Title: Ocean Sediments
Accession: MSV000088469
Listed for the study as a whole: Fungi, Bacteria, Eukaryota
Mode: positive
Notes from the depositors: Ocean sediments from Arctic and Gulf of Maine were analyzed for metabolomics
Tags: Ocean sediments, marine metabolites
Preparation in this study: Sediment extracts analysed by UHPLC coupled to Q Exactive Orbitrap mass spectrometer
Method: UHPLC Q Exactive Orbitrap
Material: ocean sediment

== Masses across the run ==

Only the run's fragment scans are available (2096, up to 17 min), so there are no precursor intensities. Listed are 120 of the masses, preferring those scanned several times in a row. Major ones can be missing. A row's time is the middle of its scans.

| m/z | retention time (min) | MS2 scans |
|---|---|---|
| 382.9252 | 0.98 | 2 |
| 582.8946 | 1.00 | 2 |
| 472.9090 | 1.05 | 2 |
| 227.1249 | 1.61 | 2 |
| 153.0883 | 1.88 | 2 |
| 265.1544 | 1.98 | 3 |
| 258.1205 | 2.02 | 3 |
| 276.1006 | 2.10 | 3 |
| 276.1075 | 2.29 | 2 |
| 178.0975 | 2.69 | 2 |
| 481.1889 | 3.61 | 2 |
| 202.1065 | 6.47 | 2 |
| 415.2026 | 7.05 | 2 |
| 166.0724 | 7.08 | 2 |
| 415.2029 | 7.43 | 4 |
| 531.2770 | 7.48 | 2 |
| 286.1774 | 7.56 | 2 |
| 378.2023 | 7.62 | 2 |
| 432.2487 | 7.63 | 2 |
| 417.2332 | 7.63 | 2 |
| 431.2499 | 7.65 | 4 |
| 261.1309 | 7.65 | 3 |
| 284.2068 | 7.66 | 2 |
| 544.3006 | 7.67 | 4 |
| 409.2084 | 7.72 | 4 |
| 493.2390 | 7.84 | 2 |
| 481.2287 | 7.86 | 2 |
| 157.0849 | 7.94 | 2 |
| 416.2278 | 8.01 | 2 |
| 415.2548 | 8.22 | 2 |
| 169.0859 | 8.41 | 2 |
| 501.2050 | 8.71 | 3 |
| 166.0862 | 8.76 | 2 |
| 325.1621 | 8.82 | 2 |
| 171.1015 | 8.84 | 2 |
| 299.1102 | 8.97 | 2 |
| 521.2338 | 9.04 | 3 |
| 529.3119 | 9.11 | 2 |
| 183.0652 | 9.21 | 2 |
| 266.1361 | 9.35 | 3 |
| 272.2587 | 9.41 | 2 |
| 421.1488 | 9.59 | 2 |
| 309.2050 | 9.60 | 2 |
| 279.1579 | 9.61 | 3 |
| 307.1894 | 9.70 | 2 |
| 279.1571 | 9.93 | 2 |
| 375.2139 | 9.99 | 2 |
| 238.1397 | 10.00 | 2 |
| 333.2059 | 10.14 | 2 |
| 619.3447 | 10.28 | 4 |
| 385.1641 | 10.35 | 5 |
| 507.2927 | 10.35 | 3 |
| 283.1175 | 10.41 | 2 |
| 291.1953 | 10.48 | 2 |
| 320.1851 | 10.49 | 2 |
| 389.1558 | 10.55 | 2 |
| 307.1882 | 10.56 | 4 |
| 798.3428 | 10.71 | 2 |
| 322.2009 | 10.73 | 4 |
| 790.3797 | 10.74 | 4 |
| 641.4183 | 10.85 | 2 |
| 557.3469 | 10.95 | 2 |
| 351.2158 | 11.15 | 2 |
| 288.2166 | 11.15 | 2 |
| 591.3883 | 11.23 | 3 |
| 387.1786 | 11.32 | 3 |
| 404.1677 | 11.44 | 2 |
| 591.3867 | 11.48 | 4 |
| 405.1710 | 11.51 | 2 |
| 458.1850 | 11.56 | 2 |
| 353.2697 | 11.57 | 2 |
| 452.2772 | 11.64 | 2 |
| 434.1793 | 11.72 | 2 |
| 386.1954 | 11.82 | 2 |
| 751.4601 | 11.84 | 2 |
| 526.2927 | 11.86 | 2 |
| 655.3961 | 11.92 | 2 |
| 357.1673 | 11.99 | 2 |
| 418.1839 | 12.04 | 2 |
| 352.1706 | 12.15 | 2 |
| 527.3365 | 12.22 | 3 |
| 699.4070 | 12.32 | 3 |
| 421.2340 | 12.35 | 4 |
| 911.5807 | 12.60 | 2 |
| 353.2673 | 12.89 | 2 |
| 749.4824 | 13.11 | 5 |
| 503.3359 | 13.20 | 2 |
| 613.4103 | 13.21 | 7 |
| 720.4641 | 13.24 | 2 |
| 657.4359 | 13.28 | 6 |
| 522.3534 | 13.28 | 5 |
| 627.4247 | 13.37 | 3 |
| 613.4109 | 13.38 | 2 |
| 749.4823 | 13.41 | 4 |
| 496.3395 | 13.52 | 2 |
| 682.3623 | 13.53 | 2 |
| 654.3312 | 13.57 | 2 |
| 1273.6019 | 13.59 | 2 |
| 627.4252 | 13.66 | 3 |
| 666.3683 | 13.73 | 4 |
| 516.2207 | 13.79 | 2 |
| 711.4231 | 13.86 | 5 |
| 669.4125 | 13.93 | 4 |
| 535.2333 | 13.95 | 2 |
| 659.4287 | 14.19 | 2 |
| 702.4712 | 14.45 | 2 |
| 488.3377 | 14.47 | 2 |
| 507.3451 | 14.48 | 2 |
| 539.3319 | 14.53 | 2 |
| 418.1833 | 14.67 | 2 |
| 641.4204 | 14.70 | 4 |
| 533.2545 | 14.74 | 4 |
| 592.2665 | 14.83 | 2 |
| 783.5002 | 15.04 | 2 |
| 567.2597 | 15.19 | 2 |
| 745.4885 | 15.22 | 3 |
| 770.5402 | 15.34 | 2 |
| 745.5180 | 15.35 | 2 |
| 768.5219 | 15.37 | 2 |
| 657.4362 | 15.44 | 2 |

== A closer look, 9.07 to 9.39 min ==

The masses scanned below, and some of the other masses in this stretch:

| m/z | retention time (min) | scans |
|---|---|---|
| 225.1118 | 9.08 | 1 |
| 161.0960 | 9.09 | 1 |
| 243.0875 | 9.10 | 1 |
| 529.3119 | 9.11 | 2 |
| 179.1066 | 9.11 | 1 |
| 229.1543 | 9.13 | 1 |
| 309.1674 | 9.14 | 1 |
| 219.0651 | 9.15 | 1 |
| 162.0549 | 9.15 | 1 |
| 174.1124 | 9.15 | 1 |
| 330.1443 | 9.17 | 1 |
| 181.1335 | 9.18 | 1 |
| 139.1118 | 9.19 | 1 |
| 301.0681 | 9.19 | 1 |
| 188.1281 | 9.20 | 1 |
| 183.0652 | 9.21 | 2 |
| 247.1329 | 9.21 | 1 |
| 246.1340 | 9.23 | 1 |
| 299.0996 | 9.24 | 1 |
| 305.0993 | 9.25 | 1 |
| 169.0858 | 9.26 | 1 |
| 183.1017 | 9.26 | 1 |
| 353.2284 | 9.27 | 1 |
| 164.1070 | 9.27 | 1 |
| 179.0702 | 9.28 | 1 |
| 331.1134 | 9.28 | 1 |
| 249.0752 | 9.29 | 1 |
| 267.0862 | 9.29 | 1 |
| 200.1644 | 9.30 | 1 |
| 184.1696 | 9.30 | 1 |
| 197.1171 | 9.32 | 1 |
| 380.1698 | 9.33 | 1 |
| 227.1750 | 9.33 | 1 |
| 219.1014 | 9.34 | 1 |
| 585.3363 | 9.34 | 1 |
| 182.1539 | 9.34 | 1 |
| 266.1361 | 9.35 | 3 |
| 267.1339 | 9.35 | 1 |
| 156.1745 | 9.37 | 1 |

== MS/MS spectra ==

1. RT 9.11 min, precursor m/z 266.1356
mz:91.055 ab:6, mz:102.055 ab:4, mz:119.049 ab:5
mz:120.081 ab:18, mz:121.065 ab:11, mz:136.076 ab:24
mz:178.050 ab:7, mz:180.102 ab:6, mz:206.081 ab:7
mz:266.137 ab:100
C12H21NNaO4+; most likely C12H21NO4 as [M+Na]+. No structure assigned. A better scan would help confirm this.
Peak formulas, by exact mass:
- 91.055: C7H7+
- 102.055: C4H8NO2+
- 119.049: C8H7O+
- 120.081: C8H10N+
- 121.065: C8H9O+
- 136.076: C8H10NO+
- 180.102: C10H14NO2+
- 266.137: precursor

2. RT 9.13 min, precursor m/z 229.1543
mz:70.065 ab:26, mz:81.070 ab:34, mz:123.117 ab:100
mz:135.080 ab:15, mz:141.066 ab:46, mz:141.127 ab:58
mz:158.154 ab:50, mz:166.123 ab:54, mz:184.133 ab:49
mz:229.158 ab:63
Losses from the precursor: CH3NO to 184.133. Formula candidates: C11H21N2O3+ 0.56. Top candidate: [M+H]+ of C11H20N2O3. Assuming C11H21N2O3+: fragment formulas: 184.133 C10H18NO2+, 166.123 C10H16NO+, 158.154 C9H20NO+, 141.127 C9H17O+, 141.066 C6H9N2O2+, 135.080 C9H11O+, 123.117 C9H15+, 81.070 C6H9+, 70.065 C4H8N+.

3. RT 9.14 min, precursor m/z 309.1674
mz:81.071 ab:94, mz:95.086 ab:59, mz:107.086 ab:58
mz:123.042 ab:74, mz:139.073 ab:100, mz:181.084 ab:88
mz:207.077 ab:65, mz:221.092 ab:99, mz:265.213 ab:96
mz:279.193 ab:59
By mass alone: 107.086 C8H11+, 95.086 C7H11+, 81.071 C6H9+.

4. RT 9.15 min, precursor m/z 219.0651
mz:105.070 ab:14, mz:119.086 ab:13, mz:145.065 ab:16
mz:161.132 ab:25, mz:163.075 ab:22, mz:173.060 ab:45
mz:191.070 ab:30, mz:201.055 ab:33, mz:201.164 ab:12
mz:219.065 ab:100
C12H11O4+; most likely C12H10O4 as [M+H]+. No structure assigned.
Possible structures for C12H10O4 [M+H]+ (probability):
- 11% Orthosporinin, CC=Cc1cc2cc(O)cc(O)c2c(=O)o1
- 89% something else
Peak formulas, by exact mass:
- 105.070: C8H9+
- 119.086: C9H11+ loss of C3O4
- 145.065: C10H9O+ loss of C2H2O3
- 163.075: C10H11O2+ loss of C2O2
- 173.060: C11H9O2+ loss of CH2O2
- 191.070: C11H11O3+ loss of CO
- 201.055: C12H9O3+ loss of H2O
- 219.065: precursor

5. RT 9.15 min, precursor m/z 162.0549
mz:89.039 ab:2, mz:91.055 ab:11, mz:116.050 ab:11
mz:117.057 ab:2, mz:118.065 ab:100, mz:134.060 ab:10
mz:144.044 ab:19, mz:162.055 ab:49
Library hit: Indole-3-carboxylic acid; C9H7NO2; [M+H]+; O=C(O)c1c[nH]c2ccccc12. No standard was run, so an isomer is possible.
Peak formulas, by exact mass:
- 89.039: C7H5+ loss of C2H3NO2
- 91.055: C7H7+ loss of C2HNO2
- 116.050: C8H6N+ loss of CH2O2
- 118.065: C8H8N+ loss of CO2
- 134.060: C8H8NO+ loss of CO
- 144.044: C9H6NO+ loss of H2O
- 162.055: precursor

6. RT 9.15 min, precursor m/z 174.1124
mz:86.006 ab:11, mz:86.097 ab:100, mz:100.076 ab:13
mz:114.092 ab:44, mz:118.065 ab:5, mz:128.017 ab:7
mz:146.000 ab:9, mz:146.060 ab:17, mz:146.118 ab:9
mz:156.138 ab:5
C8H16NO3+; most likely C8H15NO3 as [M+H]+. No structure assigned.
Possible structures for C8H15NO3 [M+H]+ (probability):
- 7% N-Acetyl-allo-isoleucine, CCC(C)C(NC(C)=O)C(=O)O
- 5% N-acetyl-l-leucine, CC(=O)NC(CC(C)C)C(=O)O
- 88% something else
Peak formulas, by exact mass:
- 86.097: C5H12N+ loss of C3H4O3
- 100.076: C5H10NO+ loss of C3H6O2
- 114.092: C6H12NO+ loss of C2H4O2
- 146.118: C7H16NO2+ loss of CO

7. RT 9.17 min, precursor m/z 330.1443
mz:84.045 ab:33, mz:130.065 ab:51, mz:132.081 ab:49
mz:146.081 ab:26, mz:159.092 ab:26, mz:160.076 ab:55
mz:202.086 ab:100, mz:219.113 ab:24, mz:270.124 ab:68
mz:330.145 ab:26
C17H20N3O4+; most likely C17H19N3O4 as [M+H]+. No structure assigned. Class: Carboxylic acids and derivatives.
Peak formulas, by exact mass:
- 84.045: C4H6NO+
- 130.065: C9H8N+
- 132.081: C9H10N+
- 146.081: C6H12NO3+
- 159.092: C10H11N2+
- 160.076: C10H10NO+
- 202.086: C12H12NO2+
- 219.113: C12H15N2O2+
- 270.124: C15H16N3O2+ loss of C2H4O2
- 330.145: precursor

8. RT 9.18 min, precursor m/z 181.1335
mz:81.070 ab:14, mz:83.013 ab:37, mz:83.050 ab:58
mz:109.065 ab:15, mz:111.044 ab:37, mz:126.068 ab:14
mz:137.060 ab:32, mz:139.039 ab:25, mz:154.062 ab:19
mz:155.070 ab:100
Ion formula probably C10H17N2O+. Much of the strong signal is not assigned to this ion.

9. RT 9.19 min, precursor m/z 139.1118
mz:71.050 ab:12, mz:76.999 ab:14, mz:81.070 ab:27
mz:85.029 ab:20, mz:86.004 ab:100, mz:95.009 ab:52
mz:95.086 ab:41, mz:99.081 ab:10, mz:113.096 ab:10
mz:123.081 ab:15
The ion is C9H15O+. Much of the strong signal is not assigned to this ion.

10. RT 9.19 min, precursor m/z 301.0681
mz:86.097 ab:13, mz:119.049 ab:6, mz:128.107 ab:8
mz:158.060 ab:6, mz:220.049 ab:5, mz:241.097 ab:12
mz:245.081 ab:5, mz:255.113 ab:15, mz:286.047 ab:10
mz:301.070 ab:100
By mass alone: 86.097 C5H12N+. Possible markers: 86.097 (leucine or isoleucine immonium).

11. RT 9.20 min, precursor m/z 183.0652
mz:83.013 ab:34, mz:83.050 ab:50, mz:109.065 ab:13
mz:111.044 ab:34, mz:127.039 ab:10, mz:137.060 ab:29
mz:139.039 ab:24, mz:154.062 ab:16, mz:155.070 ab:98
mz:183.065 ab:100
C9H11O4+; most likely C9H10O4 as [M+H]+. No structure assigned.
Peak formulas, by exact mass:
- 83.013: C4H3O2+
- 83.050: C5H7O+
- 109.065: C7H9O+ loss of C2H2O3
- 111.044: C6H7O2+ loss of C3H4O2
- 127.039: C6H7O3+ loss of C3H4O
- 137.060: C8H9O2+ loss of CH2O2
- 139.039: C7H7O3+ loss of C2H4O
- 154.062: C8H10O3+•
- 155.070: C8H11O3+ loss of CO
- 183.065: precursor

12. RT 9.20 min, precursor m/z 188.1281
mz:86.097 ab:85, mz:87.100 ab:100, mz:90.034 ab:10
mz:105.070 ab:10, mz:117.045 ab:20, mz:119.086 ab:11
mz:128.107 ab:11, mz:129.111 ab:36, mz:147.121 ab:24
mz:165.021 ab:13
C9H18NO3+; most likely C9H17NO3 as [M+H]+. No structure assigned. Much of the strong signal is not assigned to this ion.

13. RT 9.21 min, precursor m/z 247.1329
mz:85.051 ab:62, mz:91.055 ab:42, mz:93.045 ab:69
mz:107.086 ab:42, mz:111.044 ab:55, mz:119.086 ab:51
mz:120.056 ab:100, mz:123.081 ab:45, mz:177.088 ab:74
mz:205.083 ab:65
By mass alone: 123.081 C8H11O+, 119.086 C9H11+, 111.044 C6H7O2+, 107.086 C8H11+, 91.055 C7H7+. Possible markers: 91.055 (benzyl or tropylium).

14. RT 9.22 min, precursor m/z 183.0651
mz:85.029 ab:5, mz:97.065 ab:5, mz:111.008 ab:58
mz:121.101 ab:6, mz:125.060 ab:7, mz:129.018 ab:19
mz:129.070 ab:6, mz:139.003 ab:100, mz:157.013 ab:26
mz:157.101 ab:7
The ion is C9H11O4+.
Peak formulas, by exact mass:
- 85.029: C4H5O2+ loss of C5H6O2
- 97.065: C6H9O+ loss of C3H2O3
- 111.008: C5H3O3+ loss of C4H8O
- 125.060: C7H9O2+ loss of C2H2O2
- 129.018: C5H5O4+ loss of C4H6

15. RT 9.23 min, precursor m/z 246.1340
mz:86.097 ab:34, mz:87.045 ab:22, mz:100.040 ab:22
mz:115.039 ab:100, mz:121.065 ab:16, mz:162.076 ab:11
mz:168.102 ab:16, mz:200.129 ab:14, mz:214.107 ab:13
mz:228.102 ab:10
C11H20NO5+; most likely C11H19NO5 as [M+H]+. No structure assigned. Class: Carboxylic acids and derivatives.
Peak formulas, by exact mass:
- 86.097: C5H12N+
- 87.045: C4H7O2+
- 100.040: C4H6NO2+
- 115.039: C5H7O3+
- 121.065: C8H9O+
- 162.076: C6H12NO4+ loss of C5H8O
- 168.102: C9H14NO2+ loss of C2H6O3
- 200.129: C10H18NO3+ loss of CH2O2
- 214.107: C10H16NO4+ loss of CH4O

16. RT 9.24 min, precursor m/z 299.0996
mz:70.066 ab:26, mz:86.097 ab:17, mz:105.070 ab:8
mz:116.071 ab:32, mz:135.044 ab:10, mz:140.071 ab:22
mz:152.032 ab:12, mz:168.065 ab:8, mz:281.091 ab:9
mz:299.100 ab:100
By mass alone: 140.071 C7H10NO2+, 116.071 C5H10NO2+, 105.070 C8H9+, 86.097 C5H12N+. Possible markers: 86.097 (leucine or isoleucine immonium).

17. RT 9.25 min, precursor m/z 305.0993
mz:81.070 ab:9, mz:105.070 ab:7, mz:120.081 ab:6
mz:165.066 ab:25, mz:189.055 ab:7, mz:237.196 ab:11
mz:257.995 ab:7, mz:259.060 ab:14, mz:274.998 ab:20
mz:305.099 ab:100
By mass alone: 120.081 C8H10N+, 105.070 C8H9+, 81.070 C6H9+. Possible markers: 120.081 (phenylalanine immonium).

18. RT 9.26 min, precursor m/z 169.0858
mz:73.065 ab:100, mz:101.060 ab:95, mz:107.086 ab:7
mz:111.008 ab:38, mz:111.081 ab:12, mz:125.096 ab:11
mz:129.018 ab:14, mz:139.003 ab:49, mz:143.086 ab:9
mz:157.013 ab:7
The ion is C9H13O3+.
Peak formulas, by exact mass:
- 73.065: C4H9O+ loss of C5H4O2
- 101.060: C5H9O2+ loss of C4H4O
- 107.086: C8H11+ loss of CH2O3
- 111.008: C5H3O3+ loss of C4H10
- 111.081: C7H11O+ loss of C2H2O2
- 125.096: C8H13O+ loss of CO2

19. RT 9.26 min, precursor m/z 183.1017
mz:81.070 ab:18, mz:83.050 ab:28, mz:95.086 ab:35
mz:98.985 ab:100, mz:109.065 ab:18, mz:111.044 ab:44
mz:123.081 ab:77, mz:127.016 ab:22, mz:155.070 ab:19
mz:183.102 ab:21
The ion is C10H15O3+.
Peak formulas, by exact mass:
- 81.070: C6H9+
- 83.050: C5H7O+
- 95.086: C7H11+ loss of C3H4O3
- 109.065: C7H9O+ loss of C3H6O2
- 111.044: C6H7O2+ loss of C4H8O
- 123.081: C8H11O+ loss of C2H4O2
- 155.070: C8H11O3+ loss of C2H4
- 183.102: precursor

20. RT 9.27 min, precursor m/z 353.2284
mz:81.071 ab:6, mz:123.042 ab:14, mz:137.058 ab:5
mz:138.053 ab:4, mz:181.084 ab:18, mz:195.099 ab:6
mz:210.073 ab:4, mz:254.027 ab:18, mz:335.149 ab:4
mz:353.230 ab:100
By mass alone: 81.071 C6H9+.

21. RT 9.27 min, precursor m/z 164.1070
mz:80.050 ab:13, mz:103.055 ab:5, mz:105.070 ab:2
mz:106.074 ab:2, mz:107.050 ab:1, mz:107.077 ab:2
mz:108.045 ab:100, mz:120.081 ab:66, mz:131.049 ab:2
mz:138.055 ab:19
The ion is C10H14NO+.
Peak formulas, by exact mass:
- 80.050: C5H6N+ loss of C5H8O
- 103.055: C8H7+ loss of C2H7NO
- 108.045: C6H6NO+ loss of C4H8
- 120.081: C8H10N+ loss of C2H4O

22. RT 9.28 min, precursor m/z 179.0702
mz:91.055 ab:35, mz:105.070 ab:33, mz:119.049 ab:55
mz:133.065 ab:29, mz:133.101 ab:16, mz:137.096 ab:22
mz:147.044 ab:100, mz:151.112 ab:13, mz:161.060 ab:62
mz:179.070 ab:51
Tentative: Coniferyl aldehyde (C10H10O3, [M+H]+), COc1cc(C=CC=O)ccc1O, or a close isomer.
Peak formulas, by exact mass:
- 91.055: C7H7+ loss of C3H4O3
- 105.070: C8H9+ loss of C2H2O3
- 119.049: C8H7O+ loss of C2H4O2
- 133.065: C9H9O+ loss of CH2O2
- 147.044: C9H7O2+ loss of CH4O
- 161.060: C10H9O2+ loss of H2O
- 179.070: precursor

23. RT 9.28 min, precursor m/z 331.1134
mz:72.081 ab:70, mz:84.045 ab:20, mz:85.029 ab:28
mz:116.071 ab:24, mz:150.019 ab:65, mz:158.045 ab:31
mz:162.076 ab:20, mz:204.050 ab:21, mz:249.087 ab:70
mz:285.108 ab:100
C13H19N2O8+; most likely C13H18N2O8 as [M+H]+. No structure assigned.
Peak formulas, by exact mass:
- 72.081: C4H10N+
- 84.045: C4H6NO+
- 85.029: C4H5O2+
- 116.071: C5H10NO2+
- 150.019: C7H4NO3+
- 158.045: C6H8NO4+
- 162.076: C6H12NO4+
- 204.050: C7H10NO6+
- 249.087: C12H13N2O4+
- 285.108: C12H17N2O6+ loss of CH2O2

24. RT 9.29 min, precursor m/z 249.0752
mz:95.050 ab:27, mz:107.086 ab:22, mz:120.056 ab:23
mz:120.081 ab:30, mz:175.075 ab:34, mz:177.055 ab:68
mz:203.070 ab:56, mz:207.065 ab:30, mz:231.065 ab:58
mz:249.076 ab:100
Losses from the precursor: H2O to 231.065, C2H2O to 207.065, CH2O2 to 203.070, C2H2O3 to 175.075. By mass alone: 120.056 C6H6N3+, 107.086 C8H11+, 95.050 C6H7O+.

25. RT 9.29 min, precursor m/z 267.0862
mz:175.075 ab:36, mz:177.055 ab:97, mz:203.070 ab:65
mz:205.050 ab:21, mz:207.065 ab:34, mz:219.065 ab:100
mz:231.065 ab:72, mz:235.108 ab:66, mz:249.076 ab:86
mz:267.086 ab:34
The ion is C13H15O6+.
Peak formulas, by exact mass:
- 175.075: C11H11O2+ loss of C2H4O4
- 177.055: C10H9O3+ loss of C3H6O3
- 203.070: C12H11O3+ loss of CH2O2 + H2O
- 205.050: C11H9O4+ loss of C2H6O2
- 207.065: C11H11O4+ loss of C2H4O2
- 219.065: C12H11O4+ loss of CH4O2
- 231.065: C13H11O4+ loss of 2 H2O
- 249.076: C13H13O5+ loss of H2O
- 267.086: precursor

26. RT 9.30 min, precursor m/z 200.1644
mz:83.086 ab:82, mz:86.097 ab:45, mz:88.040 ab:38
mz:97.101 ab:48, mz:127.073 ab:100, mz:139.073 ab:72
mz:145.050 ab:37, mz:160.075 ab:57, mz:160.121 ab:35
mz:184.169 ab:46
Ion formula probably C11H22NO2+. Much of the strong signal is not assigned to this ion.

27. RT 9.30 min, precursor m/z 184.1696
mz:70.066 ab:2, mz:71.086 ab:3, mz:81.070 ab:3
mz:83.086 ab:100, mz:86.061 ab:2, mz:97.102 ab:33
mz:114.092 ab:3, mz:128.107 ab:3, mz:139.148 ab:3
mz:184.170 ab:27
The ion is C11H22NO+.
Peak formulas, by exact mass:
- 83.086: C6H11+
- 97.102: C7H13+ loss of C4H9NO
- 184.170: precursor

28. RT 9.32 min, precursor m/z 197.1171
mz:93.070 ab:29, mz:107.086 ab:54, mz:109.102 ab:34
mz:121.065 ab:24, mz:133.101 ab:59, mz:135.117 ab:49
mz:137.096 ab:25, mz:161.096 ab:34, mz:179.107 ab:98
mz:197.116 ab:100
Losses from the precursor: H2O to 179.107, 2 H2O to 161.096, C2H4O2 to 137.096, CH2O2 + H2O to 133.101. By mass alone: 137.096 C9H13O+, 135.117 C10H15+, 133.101 C10H13+, 121.065 C8H9O+, 109.102 C8H13+, 107.086 C8H11+, 93.070 C7H9+.

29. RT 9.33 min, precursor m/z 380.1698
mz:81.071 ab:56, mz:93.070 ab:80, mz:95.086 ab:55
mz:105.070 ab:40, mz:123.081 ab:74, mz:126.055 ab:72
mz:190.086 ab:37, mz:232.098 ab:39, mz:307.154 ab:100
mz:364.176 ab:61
The ion is C19H26NO7+.
Peak formulas, by exact mass:
- 81.071: C6H9+
- 93.070: C7H9+
- 95.086: C7H11+
- 105.070: C8H9+
- 123.081: C8H11O+
- 126.055: C6H8NO2+
- 190.086: C11H12NO2+
- 232.098: C13H14NO3+
- 307.154: C17H23O5+ loss of C2H3NO2

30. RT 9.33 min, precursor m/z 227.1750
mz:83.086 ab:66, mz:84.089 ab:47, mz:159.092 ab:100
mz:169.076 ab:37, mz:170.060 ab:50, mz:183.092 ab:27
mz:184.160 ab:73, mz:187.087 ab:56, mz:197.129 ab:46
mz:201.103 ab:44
The ion is C12H23N2O2+. A better scan would help confirm this. Much of the strong signal is not assigned to this ion.

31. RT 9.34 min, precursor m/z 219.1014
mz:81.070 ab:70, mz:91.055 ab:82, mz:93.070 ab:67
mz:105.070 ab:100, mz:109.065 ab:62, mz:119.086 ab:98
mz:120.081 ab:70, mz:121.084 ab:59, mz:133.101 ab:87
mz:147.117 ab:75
Level 3: related to the [M+H]+ ion of Eremofortin B, CC(C)=C1CC2(C)C(=CC1=O)C1OC1C(O)C2C, with -C2H6 (-30.0470 Da). (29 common, 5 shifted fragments) Likely C13H14O3, observed as [M+H]+. Treat the relationship as a lead only.
Peak formulas, by exact mass:
- 81.070: C6H9+
- 91.055: C7H7+
- 93.070: C7H9+
- 105.070: C8H9+
- 109.065: C7H9O+
- 119.086: C9H11+
- 133.101: C10H13+ loss of C3H2O3
- 147.117: C11H15+ loss of C2O3

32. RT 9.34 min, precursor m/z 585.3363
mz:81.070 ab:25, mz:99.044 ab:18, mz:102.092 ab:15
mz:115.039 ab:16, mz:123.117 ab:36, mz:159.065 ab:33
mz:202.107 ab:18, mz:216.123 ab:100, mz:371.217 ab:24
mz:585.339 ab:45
Ion formula probably C29H49N2O10+.
Peak formulas, by exact mass:
- 81.070: C6H9+
- 99.044: C5H7O2+
- 102.092: C5H12NO+
- 115.039: C5H7O3+
- 123.117: C9H15+
- 159.065: C7H11O4+
- 202.107: C9H16NO4+
- 216.123: C10H18NO4+
- 371.217: C18H31N2O6+
- 585.339: precursor

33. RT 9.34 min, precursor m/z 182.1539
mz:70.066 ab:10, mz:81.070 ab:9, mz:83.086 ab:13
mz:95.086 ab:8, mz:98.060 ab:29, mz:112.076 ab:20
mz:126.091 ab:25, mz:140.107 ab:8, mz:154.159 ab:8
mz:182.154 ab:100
The ion is C11H20NO+.
Peak formulas, by exact mass:
- 70.066: C4H8N+
- 81.070: C6H9+
- 83.086: C6H11+ loss of C5H9NO
- 95.086: C7H11+ loss of C4H9NO
- 98.060: C5H8NO+ loss of C6H12
- 112.076: C6H10NO+ loss of C5H10
- 126.091: C7H12NO+ loss of C4H8
- 140.107: C8H14NO+ loss of C3H6
- 154.159: C10H20N+ loss of CO
- 182.154: precursor

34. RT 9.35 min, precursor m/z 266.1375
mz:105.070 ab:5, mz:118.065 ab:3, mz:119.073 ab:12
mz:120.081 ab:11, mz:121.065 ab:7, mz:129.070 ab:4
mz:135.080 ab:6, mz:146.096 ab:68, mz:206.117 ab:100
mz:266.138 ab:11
The ion is C14H20NO4+.
Peak formulas, by exact mass:
- 105.070: C8H9+
- 119.073: C8H9N+•
- 120.081: C8H10N+
- 121.065: C8H9O+
- 135.080: C9H11O+
- 146.096: C10H12N+
- 206.117: C12H16NO2+ loss of C2H4O2
- 266.138: precursor

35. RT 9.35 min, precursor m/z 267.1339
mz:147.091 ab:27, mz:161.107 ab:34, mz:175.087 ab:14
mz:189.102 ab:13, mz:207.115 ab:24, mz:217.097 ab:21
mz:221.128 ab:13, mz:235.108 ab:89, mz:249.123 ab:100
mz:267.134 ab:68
C13H19N2O4+; most likely C13H18N2O4 as [M+H]+. No structure assigned.
Peak formulas, by exact mass:
- 147.091: C9H11N2+
- 161.107: C10H13N2+
- 175.087: C10H11N2O+ loss of C3H8O3
- 189.102: C11H13N2O+ loss of C2H6O3
- 217.097: C12H13N2O2+
- 221.128: C12H17N2O2+ loss of CH2O2
- 235.108: C12H15N2O3+ loss of CH4O
- 249.123: C13H17N2O3+ loss of H2O
- 267.134: precursor

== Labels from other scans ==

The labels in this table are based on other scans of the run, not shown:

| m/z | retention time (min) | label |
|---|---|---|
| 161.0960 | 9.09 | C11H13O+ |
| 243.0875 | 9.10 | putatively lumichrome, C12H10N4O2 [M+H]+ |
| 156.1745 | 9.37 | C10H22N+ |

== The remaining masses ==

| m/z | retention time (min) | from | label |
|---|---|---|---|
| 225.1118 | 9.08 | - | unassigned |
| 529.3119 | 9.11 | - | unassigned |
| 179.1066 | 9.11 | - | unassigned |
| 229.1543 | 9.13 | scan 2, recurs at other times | unassigned (perhaps background, or a peak's tail) |
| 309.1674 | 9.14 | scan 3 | unassigned |
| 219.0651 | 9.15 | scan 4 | probably C12H10O4 [M+H]+ |
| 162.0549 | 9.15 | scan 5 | putatively Indole-3-carboxylic acid, C9H7NO2 [M+H]+ |
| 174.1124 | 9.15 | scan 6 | probably C8H15NO3 [M+H]+ |
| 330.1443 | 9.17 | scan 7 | probably C17H19N3O4 [M+H]+ |
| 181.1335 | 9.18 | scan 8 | tentatively C10H17N2O+ (the spectrum may be mixed) |
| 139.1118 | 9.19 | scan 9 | probably C9H15O+ (the spectrum may be mixed) |
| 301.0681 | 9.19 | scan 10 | unassigned |
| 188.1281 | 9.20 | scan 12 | probably C9H17NO3 [M+H]+ (the spectrum may be mixed) |
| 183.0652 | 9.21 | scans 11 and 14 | probably C9H10O4 [M+H]+ |
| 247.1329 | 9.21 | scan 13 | unassigned |
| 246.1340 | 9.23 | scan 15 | probably C11H19NO5 [M+H]+ |
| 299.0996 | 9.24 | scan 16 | unassigned |
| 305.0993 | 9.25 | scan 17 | unassigned |
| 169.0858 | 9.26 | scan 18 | C9H13O3+ |
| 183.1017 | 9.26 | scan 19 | C10H15O3+ |
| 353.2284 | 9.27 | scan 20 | unassigned |
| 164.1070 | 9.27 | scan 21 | C10H14NO+ |
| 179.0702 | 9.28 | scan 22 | tentatively Coniferyl aldehyde or an isomer, C10H10O3 [M+H]+ |
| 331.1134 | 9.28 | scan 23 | probably C13H18N2O8 [M+H]+ |
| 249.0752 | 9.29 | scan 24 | unassigned |
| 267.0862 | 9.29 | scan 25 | C13H15O6+ |
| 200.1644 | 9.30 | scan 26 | tentatively C11H22NO2+ (the spectrum may be mixed) |
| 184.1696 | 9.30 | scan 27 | C11H22NO+ |
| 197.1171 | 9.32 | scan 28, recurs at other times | unassigned (perhaps background, or a peak's tail) |
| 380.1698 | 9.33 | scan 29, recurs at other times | C19H26NO7+ (perhaps background, or a peak's tail) |
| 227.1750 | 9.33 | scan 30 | probably C12H23N2O2+ (the spectrum may be mixed) |
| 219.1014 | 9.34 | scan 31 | probably C13H14O3 [M+H]+ |
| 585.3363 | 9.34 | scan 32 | tentatively C29H49N2O10+ |
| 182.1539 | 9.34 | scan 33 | C11H20NO+ |
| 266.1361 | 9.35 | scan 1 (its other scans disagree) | probably C12H21NO4 [M+Na]+ |
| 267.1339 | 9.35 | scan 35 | probably C13H18N2O4 [M+H]+ |